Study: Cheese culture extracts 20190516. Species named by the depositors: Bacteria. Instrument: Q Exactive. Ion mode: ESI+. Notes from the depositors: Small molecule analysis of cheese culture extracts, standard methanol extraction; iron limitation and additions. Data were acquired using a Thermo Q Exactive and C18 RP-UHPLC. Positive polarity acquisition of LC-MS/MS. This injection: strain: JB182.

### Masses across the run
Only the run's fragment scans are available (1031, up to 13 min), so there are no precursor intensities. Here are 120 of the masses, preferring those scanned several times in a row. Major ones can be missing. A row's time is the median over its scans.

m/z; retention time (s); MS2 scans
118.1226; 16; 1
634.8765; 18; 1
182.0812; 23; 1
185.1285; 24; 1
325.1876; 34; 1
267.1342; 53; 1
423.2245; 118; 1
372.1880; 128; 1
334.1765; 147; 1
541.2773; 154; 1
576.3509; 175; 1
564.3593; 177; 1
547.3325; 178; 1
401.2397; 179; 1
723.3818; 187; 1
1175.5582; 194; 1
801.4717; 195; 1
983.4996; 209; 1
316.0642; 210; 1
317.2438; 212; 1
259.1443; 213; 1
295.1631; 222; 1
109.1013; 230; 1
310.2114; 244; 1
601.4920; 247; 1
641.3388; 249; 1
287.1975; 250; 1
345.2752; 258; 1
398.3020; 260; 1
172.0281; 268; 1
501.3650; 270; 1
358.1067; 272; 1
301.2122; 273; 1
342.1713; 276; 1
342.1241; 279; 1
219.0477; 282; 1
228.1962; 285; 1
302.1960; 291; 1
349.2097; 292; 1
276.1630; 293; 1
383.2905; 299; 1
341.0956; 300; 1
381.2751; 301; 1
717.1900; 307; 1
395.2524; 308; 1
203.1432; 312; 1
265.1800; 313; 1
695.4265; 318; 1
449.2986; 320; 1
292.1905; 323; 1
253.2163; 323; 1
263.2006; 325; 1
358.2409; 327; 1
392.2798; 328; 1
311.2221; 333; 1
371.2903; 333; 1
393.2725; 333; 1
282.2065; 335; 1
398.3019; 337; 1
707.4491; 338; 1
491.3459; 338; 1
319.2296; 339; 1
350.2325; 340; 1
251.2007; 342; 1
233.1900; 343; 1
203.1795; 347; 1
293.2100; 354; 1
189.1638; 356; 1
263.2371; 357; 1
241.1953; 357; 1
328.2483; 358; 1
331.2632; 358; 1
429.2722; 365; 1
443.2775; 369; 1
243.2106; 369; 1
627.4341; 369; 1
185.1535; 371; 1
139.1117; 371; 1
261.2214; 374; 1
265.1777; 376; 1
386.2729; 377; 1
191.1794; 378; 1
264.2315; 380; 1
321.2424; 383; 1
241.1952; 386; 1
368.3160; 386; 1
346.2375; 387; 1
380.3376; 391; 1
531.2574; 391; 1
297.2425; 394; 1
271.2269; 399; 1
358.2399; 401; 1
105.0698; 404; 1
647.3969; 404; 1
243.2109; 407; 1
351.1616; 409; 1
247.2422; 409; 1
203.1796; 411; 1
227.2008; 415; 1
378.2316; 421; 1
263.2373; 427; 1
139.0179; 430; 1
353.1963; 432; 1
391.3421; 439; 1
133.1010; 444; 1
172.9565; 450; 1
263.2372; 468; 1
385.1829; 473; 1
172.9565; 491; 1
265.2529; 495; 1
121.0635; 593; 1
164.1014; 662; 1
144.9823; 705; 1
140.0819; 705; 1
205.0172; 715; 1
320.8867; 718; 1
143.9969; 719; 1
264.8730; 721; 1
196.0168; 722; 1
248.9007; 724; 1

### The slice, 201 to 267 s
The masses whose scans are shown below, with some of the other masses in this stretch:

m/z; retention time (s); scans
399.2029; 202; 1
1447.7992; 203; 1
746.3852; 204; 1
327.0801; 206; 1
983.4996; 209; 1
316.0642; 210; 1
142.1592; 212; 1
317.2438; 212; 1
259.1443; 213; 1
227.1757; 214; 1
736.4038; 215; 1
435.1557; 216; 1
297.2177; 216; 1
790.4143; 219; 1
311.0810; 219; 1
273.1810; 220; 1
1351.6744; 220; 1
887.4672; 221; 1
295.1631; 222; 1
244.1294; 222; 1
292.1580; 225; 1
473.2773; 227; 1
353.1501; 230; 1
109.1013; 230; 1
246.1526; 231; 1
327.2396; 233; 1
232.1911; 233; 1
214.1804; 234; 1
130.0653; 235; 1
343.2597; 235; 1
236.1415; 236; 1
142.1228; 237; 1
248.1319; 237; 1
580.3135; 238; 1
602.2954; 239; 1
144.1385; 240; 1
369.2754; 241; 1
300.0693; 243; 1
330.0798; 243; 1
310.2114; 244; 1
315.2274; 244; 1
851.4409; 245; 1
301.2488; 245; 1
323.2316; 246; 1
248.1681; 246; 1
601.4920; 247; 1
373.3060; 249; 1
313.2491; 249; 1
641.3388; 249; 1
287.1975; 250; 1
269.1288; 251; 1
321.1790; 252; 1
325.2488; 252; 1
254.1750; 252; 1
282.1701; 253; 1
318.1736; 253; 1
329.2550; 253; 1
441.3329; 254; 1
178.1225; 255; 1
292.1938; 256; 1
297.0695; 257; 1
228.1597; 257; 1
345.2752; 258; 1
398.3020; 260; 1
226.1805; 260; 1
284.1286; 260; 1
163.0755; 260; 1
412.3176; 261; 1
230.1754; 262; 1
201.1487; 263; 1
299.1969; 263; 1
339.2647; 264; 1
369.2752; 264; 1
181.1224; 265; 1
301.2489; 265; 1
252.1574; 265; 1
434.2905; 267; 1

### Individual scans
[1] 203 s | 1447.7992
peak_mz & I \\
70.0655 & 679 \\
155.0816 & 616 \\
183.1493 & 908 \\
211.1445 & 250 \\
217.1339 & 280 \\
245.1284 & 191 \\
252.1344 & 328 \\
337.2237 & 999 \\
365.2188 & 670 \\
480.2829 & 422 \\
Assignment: C74H107N14O16+; most likely C37H53N7O8 as [2M+H]+. No structure assigned. Another ion of the same compound would help confirm this. Confidence 0.75.
Peak assignments:
- 337.2237 = C17H29N4O3+
- 252.1344 = C12H18N3O3+
- 245.1284 = C14H17N2O2+
- 217.1339 = C13H17N2O+
- 211.1445 = C11H19N2O2+
- 183.1493 = C10H19N2O+
- 155.0816 = C7H11N2O2+
- 70.0655 = C4H8N+

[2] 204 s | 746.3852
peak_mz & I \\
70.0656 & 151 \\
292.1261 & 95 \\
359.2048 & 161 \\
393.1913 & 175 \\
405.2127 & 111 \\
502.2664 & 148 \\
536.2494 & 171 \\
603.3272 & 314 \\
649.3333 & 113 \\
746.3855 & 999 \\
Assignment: C37H53N7NaO8+; most likely C37H53N7O8 as [M+Na]+. No structure assigned. Confidence 0.88. Likely class: Polypeptides. Another ion of the same compound would help confirm this.
Peak assignments:
- 746.3855 = precursor
- 603.3272 = C31H44N6NaO5+
- 502.2664 = C25H36N5O6+
- 70.0656 = C4H8N+

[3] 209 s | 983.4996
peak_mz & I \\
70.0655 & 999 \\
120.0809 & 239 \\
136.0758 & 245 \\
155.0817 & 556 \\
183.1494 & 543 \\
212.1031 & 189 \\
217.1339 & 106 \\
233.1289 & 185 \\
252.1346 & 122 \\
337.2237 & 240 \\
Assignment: Tentative composition C50H67N10O11+. Another ion of the same compound would help confirm this. Confidence 0.86.
Peak assignments:
- 337.2237 = C17H29N4O3+
- 252.1346 = C12H18N3O3+
- 233.1289 = C13H17N2O2+
- 217.1339 = C13H17N2O+
- 212.1031 = C9H14N3O3+
- 183.1494 = C10H19N2O+
- 155.0817 = C7H11N2O2+
- 136.0758 = C8H10NO+
- 120.0809 = C8H10N+
- 70.0655 = C4H8N+

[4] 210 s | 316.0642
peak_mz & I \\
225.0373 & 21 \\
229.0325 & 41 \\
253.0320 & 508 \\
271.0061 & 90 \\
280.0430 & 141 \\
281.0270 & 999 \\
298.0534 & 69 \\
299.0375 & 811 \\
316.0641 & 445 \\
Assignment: Candidate ion formulas, none certain: C16H14NO4S+ 0.86; C10H13F3NO7+ 0.12. If C16H14NO4S+: assigned ions: 299.0375 C16H11O4S+, 298.0534 C16H12NO3S+, 281.0270 C16H9O3S+, 280.0430 C16H10NO2S+, 253.0320 C15H9O2S+, 229.0325 C13H9O2S+. Losses from the precursor: NH3 to 299.0375, H2O + NH3 to 281.0270, 2 H2O to 280.0430.

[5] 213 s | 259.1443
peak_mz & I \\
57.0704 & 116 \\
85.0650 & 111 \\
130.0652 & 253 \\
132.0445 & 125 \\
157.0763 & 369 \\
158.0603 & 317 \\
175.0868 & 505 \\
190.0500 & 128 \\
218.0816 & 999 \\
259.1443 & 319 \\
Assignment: C15H19N2O2+; most likely C15H18N2O2 as [M+H]+. No structure assigned. Confidence 0.91.
Peak assignments:
- 259.1443 = precursor
- 175.0868 = C10H11N2O+ (C5H8O lost)
- 158.0603 = C10H8NO+
- 157.0763 = C10H9N2+
- 132.0445 = C8H6NO+
- 130.0652 = C9H8N+
- 85.0650 = C5H9O+
- 57.0704 = C4H9+

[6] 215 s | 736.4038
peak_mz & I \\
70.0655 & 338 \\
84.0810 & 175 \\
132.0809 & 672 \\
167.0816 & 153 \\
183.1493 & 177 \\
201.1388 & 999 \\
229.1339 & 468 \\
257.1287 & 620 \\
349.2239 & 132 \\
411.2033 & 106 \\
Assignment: Tentative composition C38H54N7O8+. Confidence 0.58.
Peak assignments:
- 411.2033 = C22H27N4O4+
- 349.2239 = C18H29N4O3+
- 257.1287 = C15H17N2O2+
- 229.1339 = C14H17N2O+
- 201.1388 = C13H17N2+
- 183.1493 = C10H19N2O+
- 167.0816 = C8H11N2O2+
- 132.0809 = C9H10N+
- 84.0810 = C5H10N+
- 70.0655 = C4H8N+

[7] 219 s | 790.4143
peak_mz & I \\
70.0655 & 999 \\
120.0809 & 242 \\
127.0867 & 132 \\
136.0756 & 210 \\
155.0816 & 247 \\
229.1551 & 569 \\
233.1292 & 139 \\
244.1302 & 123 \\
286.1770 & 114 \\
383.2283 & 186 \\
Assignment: Tentatively CCC(C)C(NC(=O)C1CCCN1C(=O)CNC(=O)C1CCCN1C(=O)C(Cc1ccccc1)NC(=O)C1CCCN1C(=O)C(N)Cc1ccc(O)cc1)C(=O)O or a related isomer (C41H55N7O9, [M+H]+). Confidence 0.69.
Peak assignments:
- 233.1292 = C13H17N2O2+
- 229.1551 = C11H21N2O3+
- 155.0816 = C7H11N2O2+
- 136.0756 = C8H10NO+
- 127.0867 = C6H11N2O+
- 120.0809 = C8H10N+
- 70.0655 = C4H8N+

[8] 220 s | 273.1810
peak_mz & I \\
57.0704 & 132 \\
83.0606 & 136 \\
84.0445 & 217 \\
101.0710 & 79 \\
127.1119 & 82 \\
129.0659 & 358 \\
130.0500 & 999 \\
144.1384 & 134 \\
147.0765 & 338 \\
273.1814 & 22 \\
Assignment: Level 2: C13H24N2O4 | [M+H]+ | O=C(N)CCC(NC(=O)CCCCCCC)C(=O)O No standard was run, so an isomer is possible.
Peak assignments:
- 273.1814 = precursor
- 147.0765 = C5H11N2O3+ (*NC(CCC(N)=O)C(=O)O)
- 144.1384 = C8H18NO+ (*NC(=O)CCCCCCC)
- 130.0500 = C5H8NO3+ (*C(CCC(N)=O)C(=O)O)
- 129.0659 = C5H9N2O2+
- 127.1119 = C8H15O+ (*C(=O)CCCCCCC)
- 101.0710 = C4H9N2O+
- 84.0445 = C4H6NO+
- 83.0606 = C4H7N2+
- 57.0704 = C4H9+ (*CCCC)

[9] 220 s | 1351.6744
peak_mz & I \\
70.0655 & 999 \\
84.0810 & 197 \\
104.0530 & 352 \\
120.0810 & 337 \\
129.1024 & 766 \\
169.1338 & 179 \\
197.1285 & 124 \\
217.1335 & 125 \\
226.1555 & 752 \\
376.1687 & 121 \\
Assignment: Small ions: 169.1338 C9H17N2O+, 129.1024 C6H13N2O+, 120.0810 C8H10N+, 84.0810 C5H10N+, 70.0655 C4H8N+.

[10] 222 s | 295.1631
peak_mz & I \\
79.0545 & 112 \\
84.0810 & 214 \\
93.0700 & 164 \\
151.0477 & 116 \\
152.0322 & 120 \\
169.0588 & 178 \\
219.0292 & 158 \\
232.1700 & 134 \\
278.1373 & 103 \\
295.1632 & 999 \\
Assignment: Comes out with scan 8, and the two masses fit one molecule, C13H24N2O4, as [M+H]+ there and [M+Na]+ here. That would make the ion C13H24N2NaO4+.
Peak assignments:
- 295.1632 = precursor
- 278.1373 = C13H21NNaO4+ (NH3 lost)
- 169.0588 = C5H10N2NaO3+
- 152.0322 = C5H7NNaO3+
- 151.0477 = C5H8N2NaO2+
- 93.0700 = C7H9+
- 84.0810 = C5H10N+
- 79.0545 = C6H7+

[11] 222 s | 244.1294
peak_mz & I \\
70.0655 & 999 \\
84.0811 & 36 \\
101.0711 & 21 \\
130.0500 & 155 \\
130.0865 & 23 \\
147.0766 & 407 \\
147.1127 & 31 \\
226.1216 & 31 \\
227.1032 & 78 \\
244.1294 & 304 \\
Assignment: Likely Pro-Gln, NC(=O)CCC(NC(=O)C1CCCN1)C(=O)O or a close isomer (C10H17N3O4, [M+H]+). Confidence 0.83. Likely class: Carboxylic acids and derivatives.
Peak assignments:
- 244.1294 = precursor
- 227.1032 = C10H15N2O4+ (NH3 lost)
- 147.0766 = C5H11N2O3+ (C5H7NO lost)
- 130.0500 = C5H8NO3+
- 70.0655 = C4H8N+

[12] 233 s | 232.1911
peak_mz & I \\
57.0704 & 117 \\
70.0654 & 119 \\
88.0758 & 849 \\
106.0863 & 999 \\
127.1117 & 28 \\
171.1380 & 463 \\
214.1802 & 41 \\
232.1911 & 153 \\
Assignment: Likely N,N-bis(2-hydroxyethyl)octanamide, CCCCCCCC(=O)N(CCO)CCO (C12H25NO3, [M+H]+). Confidence 0.78. Likely class: Fatty Acyls.
Chance of each structure for C12H25NO3 [M+H]+:
- N,N-bis(2-hydroxyethyl)octanamide, CCCCCCCC(=O)N(CCO)CCO, p=78%
- something else, p=22%
Peak assignments:
- 232.1911 = precursor
- 214.1802 = C12H24NO2+ (H2O lost)
- 171.1380 = C10H19O2+ (C2H7NO lost)
- 106.0863 = C4H12NO2+ (*N(CCO)CCO)
- 88.0758 = C4H10NO+
- 70.0654 = C4H8N+
- 57.0704 = C4H9+ (*CCCC)

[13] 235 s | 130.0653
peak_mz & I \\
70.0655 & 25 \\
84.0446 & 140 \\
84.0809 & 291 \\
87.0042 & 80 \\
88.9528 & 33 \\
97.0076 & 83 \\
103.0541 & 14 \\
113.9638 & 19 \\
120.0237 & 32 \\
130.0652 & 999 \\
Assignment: Tentative composition C9H8N+.

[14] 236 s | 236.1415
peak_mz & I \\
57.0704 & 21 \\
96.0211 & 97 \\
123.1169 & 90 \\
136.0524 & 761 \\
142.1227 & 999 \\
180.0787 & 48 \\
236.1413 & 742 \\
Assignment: Small ions: 142.1227 C8H16NO+.

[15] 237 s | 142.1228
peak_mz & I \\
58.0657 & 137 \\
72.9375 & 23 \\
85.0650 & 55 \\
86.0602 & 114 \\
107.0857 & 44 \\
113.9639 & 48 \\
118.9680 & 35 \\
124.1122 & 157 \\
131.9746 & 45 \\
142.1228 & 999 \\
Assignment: The ion is C8H16NO+. A better scan would help confirm this. Confidence 0.98.
Peak assignments:
- 142.1228 = precursor
- 124.1122 = C8H14N+ (H2O lost)
- 107.0857 = C8H11+ (H2O + NH3 lost)
- 86.0602 = C4H8NO+ (C4H8 lost)
- 85.0650 = C5H9O+ (C3H7N lost)
- 58.0657 = C3H8N+ (C5H8O lost)

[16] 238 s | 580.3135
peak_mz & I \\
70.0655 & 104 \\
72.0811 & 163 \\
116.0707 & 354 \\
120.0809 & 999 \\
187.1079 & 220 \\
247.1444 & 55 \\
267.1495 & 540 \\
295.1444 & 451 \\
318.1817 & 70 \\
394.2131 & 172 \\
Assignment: Likely CC(NC(=O)C(NC(=O)C(Cc1ccccc1)NC(=O)C(N)Cc1ccccc1)C(C)C)C(=O)N1CCCC1C(=O)O or a close isomer (C31H41N5O6, [M+H]+). Confidence 0.75. Likely class: Polypeptides.
Peak assignments:
- 394.2131 = C23H28N3O3+
- 318.1817 = C17H24N3O3+
- 295.1444 = C18H19N2O2+
- 267.1495 = C17H19N2O+
- 247.1444 = C14H19N2O2+
- 187.1079 = C8H15N2O3+
- 120.0809 = C8H10N+
- 116.0707 = C5H10NO2+
- 72.0811 = C4H10N+
- 70.0655 = C4H8N+

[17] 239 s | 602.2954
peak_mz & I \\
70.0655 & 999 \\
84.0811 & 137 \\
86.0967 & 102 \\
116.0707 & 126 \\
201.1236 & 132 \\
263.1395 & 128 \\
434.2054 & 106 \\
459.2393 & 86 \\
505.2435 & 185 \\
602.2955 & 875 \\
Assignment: Comes out with scan 16, and the two masses fit one molecule, C31H41N5O6, as [M+H]+ there and [M+Na]+ here. Likely CC(NC(=O)C(NC(=O)C(Cc1ccccc1)NC(=O)C(N)Cc1ccccc1)C(C)C)C(=O)N1CCCC1C(=O)O or a close isomer (C31H41N5O6, [M+Na]+). Confidence 0.70. Likely class: Polypeptides. Another ion of the same compound would help confirm this.
Peak assignments:
- 602.2955 = precursor
- 459.2393 = C27H31N4O3+
- 434.2054 = C23H29N3NaO4+
- 263.1395 = C14H19N2O3+
- 201.1236 = C9H17N2O3+
- 116.0707 = C5H10NO2+
- 86.0967 = C5H12N+
- 84.0811 = C5H10N+
- 70.0655 = C4H8N+

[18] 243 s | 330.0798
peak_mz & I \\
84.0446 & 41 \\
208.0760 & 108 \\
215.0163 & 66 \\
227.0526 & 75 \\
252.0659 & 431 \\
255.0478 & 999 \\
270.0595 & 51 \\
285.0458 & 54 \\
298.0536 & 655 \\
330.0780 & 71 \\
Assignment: Tentative composition C17H16NO4S+. Confidence 0.89.
Peak assignments:
- 330.0780 = precursor
- 298.0536 = C16H12NO3S+ (CH4O lost)
- 270.0595 = C15H12NO2S+ (C2H4O2 lost)
- 255.0478 = C15H11O2S+ (C2H5NO2 lost)
- 252.0659 = C15H10NO3+ (C2H6OS lost)
- 227.0526 = C14H11OS+
- 215.0163 = C12H7O2S+
- 208.0760 = C14H10NO+
- 84.0446 = C4H6NO+

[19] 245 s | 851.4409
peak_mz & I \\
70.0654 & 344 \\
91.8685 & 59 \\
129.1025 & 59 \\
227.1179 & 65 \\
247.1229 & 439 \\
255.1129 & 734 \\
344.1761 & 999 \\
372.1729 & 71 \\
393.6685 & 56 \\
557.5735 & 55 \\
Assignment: Small ions: 129.1025 C6H13N2O+, 70.0654 C4H8N+.

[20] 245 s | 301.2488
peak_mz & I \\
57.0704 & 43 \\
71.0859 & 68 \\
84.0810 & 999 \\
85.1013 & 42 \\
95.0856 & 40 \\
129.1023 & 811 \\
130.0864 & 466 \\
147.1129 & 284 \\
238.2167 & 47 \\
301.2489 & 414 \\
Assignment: Neutral formula C16H32N2O3 ([M+H]+); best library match Lys-C10:0, SMILES CCCCCCCCCC(=O)NC(CCCCN)C(=O)O. The spectrum does not separate it from C10:0 N-Acyl Lysine (CCCCCCCCCC(=O)NCCCCC(N)C(=O)O).
Peak assignments:
- 301.2489 = precursor
- 238.2167 = C15H28NO+ (CH5NO2 lost)
- 147.1129 = C6H15N2O2+
- 130.0864 = C6H12NO2+
- 129.1023 = C6H13N2O+
- 95.0856 = C7H11+
- 85.1013 = C6H13+
- 84.0810 = C5H10N+
- 71.0859 = C5H11+
- 57.0704 = C4H9+

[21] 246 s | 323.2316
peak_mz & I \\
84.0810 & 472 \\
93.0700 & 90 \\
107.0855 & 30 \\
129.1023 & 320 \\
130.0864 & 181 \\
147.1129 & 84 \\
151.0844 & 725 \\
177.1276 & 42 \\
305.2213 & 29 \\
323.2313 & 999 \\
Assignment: Comes out with scan 20, and together they fit one molecule, C16H32N2O3, as [M+H]+ there and [M+Na]+ here. [M+Na]+ of C16H32N2O3; best candidate, uncertain: Lys-C10:0, CCCCCCCCCC(=O)NC(CCCCN)C(=O)O. Confidence 0.56. Likely class: Carboxylic acids and derivatives. Another ion of the same compound would help confirm this.
Peak assignments:
- 323.2313 = precursor
- 177.1276 = C12H17O+
- 151.0844 = C6H12N2NaO+
- 147.1129 = C6H15N2O2+
- 130.0864 = C6H12NO2+
- 129.1023 = C6H13N2O+
- 107.0855 = C8H11+
- 93.0700 = C7H9+
- 84.0810 = C5H10N+

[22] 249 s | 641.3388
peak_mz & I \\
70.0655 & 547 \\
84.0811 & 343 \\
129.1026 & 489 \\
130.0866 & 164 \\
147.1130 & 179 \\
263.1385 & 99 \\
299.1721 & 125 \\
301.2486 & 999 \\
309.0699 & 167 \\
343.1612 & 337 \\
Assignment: Small ions: 147.1130 C6H15N2O2+, 130.0866 C6H12NO2+, 129.1026 C6H13N2O+, 84.0811 C5H10N+, 70.0655 C4H8N+.

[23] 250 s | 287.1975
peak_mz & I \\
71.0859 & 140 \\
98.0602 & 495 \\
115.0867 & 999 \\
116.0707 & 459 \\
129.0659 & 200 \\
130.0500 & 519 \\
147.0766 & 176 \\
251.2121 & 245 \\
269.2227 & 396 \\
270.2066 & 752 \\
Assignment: C14H27N2O4+; most likely C14H26N2O4 as [M+H]+. No structure assigned. Confidence 0.85. Likely class: Carboxylic acids and derivatives.
Peak assignments:
- 147.0766 = C5H11N2O3+
- 130.0500 = C5H8NO3+
- 129.0659 = C5H9N2O2+
- 116.0707 = C5H10NO2+
- 115.0867 = C5H11N2O+
- 98.0602 = C5H8NO+
- 71.0859 = C5H11+

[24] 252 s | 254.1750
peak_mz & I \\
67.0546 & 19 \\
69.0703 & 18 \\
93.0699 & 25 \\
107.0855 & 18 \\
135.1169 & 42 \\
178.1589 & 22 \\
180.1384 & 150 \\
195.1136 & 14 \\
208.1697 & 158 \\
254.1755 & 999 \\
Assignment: The ion is C14H24NO3+. Confidence 0.97.
Peak assignments:
- 254.1755 = precursor
- 208.1697 = C13H22NO+ (CH2O2 lost)
- 180.1384 = C11H18NO+ (C3H6O2 lost)
- 178.1589 = C12H20N+ (C2H4O3 lost)
- 135.1169 = C10H15+
- 107.0855 = C8H11+
- 93.0699 = C7H9+
- 69.0703 = C5H9+
- 67.0546 = C5H7+

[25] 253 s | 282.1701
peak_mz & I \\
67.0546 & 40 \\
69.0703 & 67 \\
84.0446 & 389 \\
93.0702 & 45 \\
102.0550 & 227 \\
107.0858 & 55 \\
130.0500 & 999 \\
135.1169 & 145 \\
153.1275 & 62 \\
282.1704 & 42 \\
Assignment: A weak lead: FA 10:1 amide of glutamic acid, C15H25NO5, [M+H-H2O]+. Confidence 0.53.
Peak assignments:
- 282.1704 = precursor
- 153.1275 = C10H17O+
- 135.1169 = C10H15+
- 130.0500 = C5H8NO3+
- 107.0858 = C8H11+
- 102.0550 = C4H8NO2+
- 93.0702 = C7H9+
- 84.0446 = C4H6NO+
- 69.0703 = C5H9+
- 67.0546 = C5H7+

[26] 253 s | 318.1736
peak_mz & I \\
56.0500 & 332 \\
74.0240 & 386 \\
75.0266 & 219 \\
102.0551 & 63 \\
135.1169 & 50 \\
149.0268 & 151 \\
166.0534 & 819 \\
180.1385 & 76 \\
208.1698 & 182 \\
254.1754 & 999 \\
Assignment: C15H28NO4S+; most likely C15H27NO4S as [M+H]+. No structure assigned. Confidence 0.82.
Peak assignments:
- 254.1754 = C14H24NO3+ (CH4OS lost)
- 208.1698 = C13H22NO+
- 180.1385 = C11H18NO+
- 166.0534 = C5H12NO3S+
- 149.0268 = C5H9O3S+
- 135.1169 = C10H15+
- 102.0551 = C4H8NO2+
- 75.0266 = C3H7S+
- 74.0240 = C2H4NO2+
- 56.0500 = C3H6N+

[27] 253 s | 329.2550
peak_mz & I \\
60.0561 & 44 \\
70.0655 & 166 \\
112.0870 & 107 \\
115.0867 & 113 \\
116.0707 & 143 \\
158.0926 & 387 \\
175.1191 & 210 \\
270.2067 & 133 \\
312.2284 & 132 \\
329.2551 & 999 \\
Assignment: C10:0 N-Acyl Arginine, C16H32N4O3, [M+H]+, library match (level 2). SMILES CCCCCCCCCC(=O)NC(CCCN=C(N)N)C(=O)O.
Peak assignments:
- 329.2551 = precursor
- 312.2284 = C16H30N3O3+ (NH3 lost)
- 270.2067 = C15H28NO3+ (*CCCC(NC(=O)CCCCCCCCC)C(=O)O)
- 175.1191 = C6H15N4O2+ (*NC(CCCN=C(N)N)C(=O)O)
- 158.0926 = C6H12N3O2+ (*C(CCCN=C(N)N)C(=O)O)
- 116.0707 = C5H10NO2+
- 115.0867 = C5H11N2O+
- 112.0870 = C5H10N3+
- 70.0655 = C4H8N+

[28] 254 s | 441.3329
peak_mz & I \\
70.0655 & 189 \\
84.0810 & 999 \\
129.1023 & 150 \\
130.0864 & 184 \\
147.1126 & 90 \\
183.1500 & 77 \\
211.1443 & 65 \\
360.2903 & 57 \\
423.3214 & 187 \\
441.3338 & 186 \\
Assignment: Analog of FA 16:1 amide of lysine; mass difference +58.0055, +C2H2O2. That gives C24H44N2O5 ([M+H]+). The link is tentative.
Peak assignments:
- 441.3338 = precursor
- 423.3214 = C24H43N2O4+ (H2O lost)
- 147.1126 = C6H15N2O2+
- 130.0864 = C6H12NO2+
- 129.1023 = C6H13N2O+
- 84.0810 = C5H10N+

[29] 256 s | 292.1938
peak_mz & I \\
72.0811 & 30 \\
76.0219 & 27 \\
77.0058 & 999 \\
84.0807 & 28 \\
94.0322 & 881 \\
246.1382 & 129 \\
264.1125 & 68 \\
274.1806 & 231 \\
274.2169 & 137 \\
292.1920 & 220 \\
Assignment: Candidate ion formulas, none certain: C14H30NO3S+ 0.42.

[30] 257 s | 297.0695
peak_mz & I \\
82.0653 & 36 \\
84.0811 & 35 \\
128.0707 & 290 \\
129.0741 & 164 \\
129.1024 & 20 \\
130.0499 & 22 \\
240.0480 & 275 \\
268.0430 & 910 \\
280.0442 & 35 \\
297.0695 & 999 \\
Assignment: Candidate ion formulas, none certain: C16H13N2O2S+ 0.68; C10H14N2NaO7+ 0.32. Top candidate: [M+H]+ of C16H12N2O2S. If C16H13N2O2S+: fragments: 268.0430 C15H10NO2S+, 240.0480 C14H10NOS+.

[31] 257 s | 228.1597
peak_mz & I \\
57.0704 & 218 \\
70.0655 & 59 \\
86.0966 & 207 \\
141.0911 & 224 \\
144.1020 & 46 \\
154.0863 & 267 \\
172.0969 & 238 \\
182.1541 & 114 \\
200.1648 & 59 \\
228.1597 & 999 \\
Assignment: The ion is C12H22NO3+. Confidence 0.99.
Peak assignments:
- 228.1597 = precursor
- 200.1648 = C11H22NO2+ (CO lost)
- 182.1541 = C11H20NO+ (CH2O2 lost)
- 172.0969 = C8H14NO3+ (C4H8 lost)
- 154.0863 = C8H12NO2+ (C4H10O lost)
- 144.1020 = C7H14NO2+ (C5H8O lost)
- 141.0911 = C8H13O2+ (C4H9NO lost)
- 86.0966 = C5H12N+
- 70.0655 = C4H8N+
- 57.0704 = C4H9+

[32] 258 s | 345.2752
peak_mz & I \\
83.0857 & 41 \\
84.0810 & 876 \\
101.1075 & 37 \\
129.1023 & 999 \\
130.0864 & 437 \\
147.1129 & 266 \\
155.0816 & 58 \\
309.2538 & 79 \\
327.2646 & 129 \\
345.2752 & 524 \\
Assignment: C18H37N2O4+; most likely C18H36N2O4 as [M+H]+. No structure assigned. Confidence 0.99. Likely class: Carboxylic acids and derivatives.
Chance of each structure for C18H36N2O4 [M+H]+:
- 3-hydroxylauroyl lysine, CCCCCCCCCC(O)CC(=O)NC(CCCCN)C(=O)O (in silico), p=11%
- 3-hydroxytridecanoyl ornithine, CCCCCCCCCCC(O)CC(=O)NC(CCCN)C(=O)O, p=6%
- something else, p=83%
Peak assignments:
- 345.2752 = precursor
- 327.2646 = C18H35N2O3+ (H2O lost)
- 309.2538 = C18H33N2O2+ (2 H2O lost)
- 155.0816 = C7H11N2O2+
- 147.1129 = C6H15N2O2+
- 130.0864 = C6H12NO2+
- 129.1023 = C6H13N2O+
- 84.0810 = C5H10N+
- 83.0857 = C6H11+

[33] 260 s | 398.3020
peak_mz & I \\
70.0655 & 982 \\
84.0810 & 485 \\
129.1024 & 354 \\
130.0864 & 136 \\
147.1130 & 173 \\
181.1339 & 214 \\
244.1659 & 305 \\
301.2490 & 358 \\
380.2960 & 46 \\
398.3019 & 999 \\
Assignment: C21H40N3O4+; most likely C21H39N3O4 as [M+H]+. No structure assigned. Confidence 0.99. Likely class: Carboxylic acids and derivatives.
Peak assignments:
- 398.3019 = precursor
- 301.2490 = C16H33N2O3+ (C5H7NO lost)
- 244.1659 = C11H22N3O3+
- 181.1339 = C10H17N2O+
- 147.1130 = C6H15N2O2+
- 130.0864 = C6H12NO2+
- 129.1024 = C6H13N2O+
- 84.0810 = C5H10N+
- 70.0655 = C4H8N+

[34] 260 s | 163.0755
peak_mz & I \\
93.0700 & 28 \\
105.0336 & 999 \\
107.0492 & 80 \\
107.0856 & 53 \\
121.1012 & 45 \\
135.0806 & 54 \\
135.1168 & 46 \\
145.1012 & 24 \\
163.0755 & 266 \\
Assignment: The ion is C10H11O2+. Confidence 1.00.
Peak assignments:
- 163.0755 = precursor
- 135.0806 = C9H11O+ (CO lost)
- 107.0856 = C8H11+ (C2O2 lost)
- 107.0492 = C7H7O+ (C3H4O lost)
- 105.0336 = C7H5O+ (C3H6O lost)

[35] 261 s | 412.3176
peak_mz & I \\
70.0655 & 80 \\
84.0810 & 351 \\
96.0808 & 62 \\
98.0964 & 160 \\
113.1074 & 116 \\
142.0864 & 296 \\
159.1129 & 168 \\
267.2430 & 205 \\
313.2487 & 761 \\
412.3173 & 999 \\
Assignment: Candidate ion formulas, none certain: C22H42N3O4+ 0.46. Small ions: 159.1129 C7H15N2O2+, 142.0864 C7H12NO2+, 113.1074 C6H13N2+, 98.0964 C6H12N+, 96.0808 C6H10N+, 84.0810 C5H10N+, 70.0655 C4H8N+.

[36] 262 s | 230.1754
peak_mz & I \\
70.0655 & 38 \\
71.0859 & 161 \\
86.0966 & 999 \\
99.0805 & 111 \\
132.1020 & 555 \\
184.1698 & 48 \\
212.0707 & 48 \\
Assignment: C12H24NO3+; most likely C12H23NO3 as [M+H]+. No structure assigned. Confidence 0.98. Likely class: Carboxylic acids and derivatives.
Peak assignments:
- 184.1698 = C11H22NO+ (CH2O2 lost)
- 132.1020 = C6H14NO2+ (C6H10O lost)
- 99.0805 = C6H11O+
- 86.0966 = C5H12N+
- 71.0859 = C5H11+

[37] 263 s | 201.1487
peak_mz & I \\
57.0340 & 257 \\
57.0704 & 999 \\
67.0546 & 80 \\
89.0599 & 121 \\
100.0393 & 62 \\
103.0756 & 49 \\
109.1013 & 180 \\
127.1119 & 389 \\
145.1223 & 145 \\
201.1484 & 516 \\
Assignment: The ion is C11H21O3+. Confidence 1.00.
Peak assignments:
- 201.1484 = precursor
- 145.1223 = C8H17O2+ (C3H4O lost)
- 127.1119 = C8H15O+ (C3H6O2 lost)
- 109.1013 = C8H13+ (C3H8O3 lost)
- 103.0756 = C5H11O2+ (C6H10O lost)
- 67.0546 = C5H7+
- 57.0704 = C4H9+
- 57.0340 = C3H5O+

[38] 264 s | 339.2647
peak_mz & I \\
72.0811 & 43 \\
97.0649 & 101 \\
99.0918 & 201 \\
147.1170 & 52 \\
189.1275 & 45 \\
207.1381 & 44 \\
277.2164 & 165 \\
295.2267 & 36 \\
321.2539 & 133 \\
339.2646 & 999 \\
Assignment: Tentative composition C19H35N2O3+. Confidence 0.69.
Peak assignments:
- 339.2646 = precursor
- 321.2539 = C19H33N2O2+ (H2O lost)
- 295.2267 = C18H31O3+ (CH4N2 lost)
- 277.2164 = C18H29O2+ (CH6N2O lost)
- 207.1381 = C13H19O2+
- 147.1170 = C11H15+
- 99.0918 = C5H11N2+
- 97.0649 = C6H9O+
- 72.0811 = C4H10N+

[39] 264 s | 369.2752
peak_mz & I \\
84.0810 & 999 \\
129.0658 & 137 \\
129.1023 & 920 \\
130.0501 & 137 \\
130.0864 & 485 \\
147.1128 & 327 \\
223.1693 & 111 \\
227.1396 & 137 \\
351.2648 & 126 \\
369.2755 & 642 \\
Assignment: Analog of FA 12:2 amide of lysine; mass difference +44.0262, +C2H4O. That gives C20H36N2O4 ([M+H]+). The link is tentative.
Peak assignments:
- 369.2755 = precursor
- 351.2648 = C20H35N2O3+ (H2O lost)
- 223.1693 = C14H23O2+
- 147.1128 = C6H15N2O2+
- 130.0864 = C6H12NO2+
- 129.1023 = C6H13N2O+
- 84.0810 = C5H10N+

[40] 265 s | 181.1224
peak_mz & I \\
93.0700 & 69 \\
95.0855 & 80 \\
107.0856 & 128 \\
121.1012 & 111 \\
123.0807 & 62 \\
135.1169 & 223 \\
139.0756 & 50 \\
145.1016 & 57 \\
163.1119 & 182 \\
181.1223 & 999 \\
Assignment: Putatively Dihydroactinidiolide (C11H16O2, [M+H]+): CC1(C)CCCC2(C)OC(=O)C=C12. (Organoheterocyclic compounds > Benzofurans).
Peak assignments:
- 181.1223 = precursor
- 163.1119 = C11H15O+ (H2O lost)
- 145.1016 = C11H13+ (2 H2O lost)
- 139.0756 = C8H11O2+ (C3H6 lost)
- 135.1169 = C10H15+ (CH2O2 lost)
- 123.0807 = C8H11O+ (C3H6O lost)
- 121.1012 = C9H13+ (C2H4O2 lost)
- 107.0856 = C8H11+ (C3H6O2 lost)
- 95.0855 = C7H11+ (C4H6O2 lost)
- 93.0700 = C7H9+ (C4H8O2 lost)

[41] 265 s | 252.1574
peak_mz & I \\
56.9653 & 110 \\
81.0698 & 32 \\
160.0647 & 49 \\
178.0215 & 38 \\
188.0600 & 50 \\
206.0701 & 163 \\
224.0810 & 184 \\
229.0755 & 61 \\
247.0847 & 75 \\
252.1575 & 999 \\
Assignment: Appears at about the same time as scan 36, and together they fit one molecule, C12H23NO3, as [M+H]+ there and [M+Na]+ here. So this ion is probably C12H23NNaO3+.

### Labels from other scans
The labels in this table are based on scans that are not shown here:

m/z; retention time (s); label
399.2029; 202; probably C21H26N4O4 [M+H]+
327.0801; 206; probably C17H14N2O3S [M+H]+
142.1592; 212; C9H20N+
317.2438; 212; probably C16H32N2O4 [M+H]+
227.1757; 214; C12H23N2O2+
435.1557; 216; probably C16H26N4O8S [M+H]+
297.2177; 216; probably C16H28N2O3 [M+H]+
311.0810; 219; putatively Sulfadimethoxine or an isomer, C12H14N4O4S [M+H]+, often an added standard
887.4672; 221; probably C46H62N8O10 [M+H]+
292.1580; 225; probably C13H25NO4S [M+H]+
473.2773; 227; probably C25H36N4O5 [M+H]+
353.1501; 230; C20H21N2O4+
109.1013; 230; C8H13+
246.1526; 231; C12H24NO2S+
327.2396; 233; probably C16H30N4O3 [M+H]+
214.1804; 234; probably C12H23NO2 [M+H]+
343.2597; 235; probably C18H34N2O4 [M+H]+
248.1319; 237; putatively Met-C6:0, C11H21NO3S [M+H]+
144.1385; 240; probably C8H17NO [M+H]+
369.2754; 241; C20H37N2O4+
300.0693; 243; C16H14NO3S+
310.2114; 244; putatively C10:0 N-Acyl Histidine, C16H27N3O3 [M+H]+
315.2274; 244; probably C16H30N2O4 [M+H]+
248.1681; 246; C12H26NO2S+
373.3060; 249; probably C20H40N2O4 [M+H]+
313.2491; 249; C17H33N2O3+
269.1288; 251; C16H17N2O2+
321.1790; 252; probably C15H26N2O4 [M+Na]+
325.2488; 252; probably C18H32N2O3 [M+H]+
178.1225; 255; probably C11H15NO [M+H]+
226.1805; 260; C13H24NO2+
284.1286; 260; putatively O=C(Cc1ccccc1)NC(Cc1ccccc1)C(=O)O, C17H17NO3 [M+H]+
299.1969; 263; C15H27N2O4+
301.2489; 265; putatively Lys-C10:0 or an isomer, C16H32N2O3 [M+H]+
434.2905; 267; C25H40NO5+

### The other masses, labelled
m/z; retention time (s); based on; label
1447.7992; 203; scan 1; probably C37H53N7O8 [2M+H]+
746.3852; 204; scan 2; probably C37H53N7O8 [M+Na]+
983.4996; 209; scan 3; tentatively C50H67N10O11+
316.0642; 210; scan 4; unknown
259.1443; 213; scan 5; probably C15H18N2O2 [M+H]+
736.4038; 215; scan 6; tentatively C38H54N7O8+
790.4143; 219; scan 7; tentatively CCC(C)C(NC(=O)C1CCCN1C(=O)CNC(=O)C1CCCN1C(=O)C(Cc1ccccc1)NC(=O)C1CCCN1C(=O)C(N)Cc1ccc(O)cc1)C(=O)O or an isomer, C41H55N7O9 [M+H]+
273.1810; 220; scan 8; putatively CCCCCCCC(=O)NC(CCC(N)=O)C(=O)O, C13H24N2O4 [M+H]+
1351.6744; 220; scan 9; unknown
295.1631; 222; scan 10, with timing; probably [M+Na]+ of the molecule that gives 273.1810 (putatively CCCCCCCC(=O)NC(CCC(N)=O)C(=O)O)
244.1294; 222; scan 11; likely Pro-Gln or an isomer, C10H17N3O4 [M+H]+
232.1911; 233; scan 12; likely N,N-bis(2-hydroxyethyl)octanamide, C12H25NO3 [M+H]+, usually a lab contaminant
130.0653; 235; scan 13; tentatively C9H8N+
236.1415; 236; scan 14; unknown
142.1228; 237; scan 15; probably C8H16NO+
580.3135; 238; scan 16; likely CC(NC(=O)C(NC(=O)C(Cc1ccccc1)NC(=O)C(N)Cc1ccccc1)C(C)C)C(=O)N1CCCC1C(=O)O or an isomer, C31H41N5O6 [M+H]+
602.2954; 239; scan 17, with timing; probably [M+Na]+ of the molecule that gives 580.3135 (C31H41N5O6)
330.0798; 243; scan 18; tentatively C17H16NO4S+
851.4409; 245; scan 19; unknown
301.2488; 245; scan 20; putatively Lys-C10:0 or an isomer, C16H32N2O3 [M+H]+
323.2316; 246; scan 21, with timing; probably [M+Na]+ of the molecule that gives 301.2488 (putatively Lys-C10:0 or an isomer)
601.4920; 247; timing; probably [2M+H]+ of the molecule that gives 301.2488 (putatively Lys-C10:0 or an isomer)
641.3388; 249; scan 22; unknown
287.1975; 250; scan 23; probably C14H26N2O4 [M+H]+
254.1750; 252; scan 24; C14H24NO3+
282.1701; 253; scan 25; tentatively FA 10:1 amide of glutamic acid, C15H25NO5 [M+H-H2O]+
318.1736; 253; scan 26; probably C15H27NO4S [M+H]+
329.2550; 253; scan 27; putatively C10:0 N-Acyl Arginine, C16H32N4O3 [M+H]+
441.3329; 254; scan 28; probably C24H44N2O5 [M+H]+
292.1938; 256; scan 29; unknown
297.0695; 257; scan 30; unknown
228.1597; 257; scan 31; C12H22NO3+
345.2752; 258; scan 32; probably C18H36N2O4 [M+H]+
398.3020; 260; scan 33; probably C21H39N3O4 [M+H]+
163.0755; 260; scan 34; C10H11O2+
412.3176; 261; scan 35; unknown
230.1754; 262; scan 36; probably C12H23NO3 [M+H]+
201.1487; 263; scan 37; C11H21O3+
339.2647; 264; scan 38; tentatively C19H35N2O3+
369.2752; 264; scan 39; probably C20H36N2O4 [M+H]+
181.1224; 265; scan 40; putatively Dihydroactinidiolide, C11H16O2 [M+H]+
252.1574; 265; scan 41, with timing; probably [M+Na]+ of the molecule that gives 230.1754 (C12H23NO3)

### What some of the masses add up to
- At 220 s, 2 masses probably come from one molecule, putatively CCCCCCCC(=O)NC(CCC(N)=O)C(=O)O (C13H24N2O4): 273.1810 [M+H]+ and 295.1631 [M+Na]+.
- At 238 s, 2 masses probably come from one molecule, likely CC(NC(=O)C(NC(=O)C(Cc1ccccc1)NC(=O)C(N)Cc1ccccc1)C(C)C)C(=O)N1CCCC1C(=O)O or an isomer (C31H41N5O6): 580.3135 [M+H]+ and 602.2954 [M+Na]+.
- At 245 s, 3 masses probably come from one molecule, putatively Lys-C10:0 or an isomer (C16H32N2O3): 301.2488 [M+H]+, 323.2316 [M+Na]+ and 601.4920 [2M+H]+.
- At 262 s, 2 masses probably come from one molecule, C12H23NO3: 230.1754 [M+H]+ and 252.1574 [M+Na]+.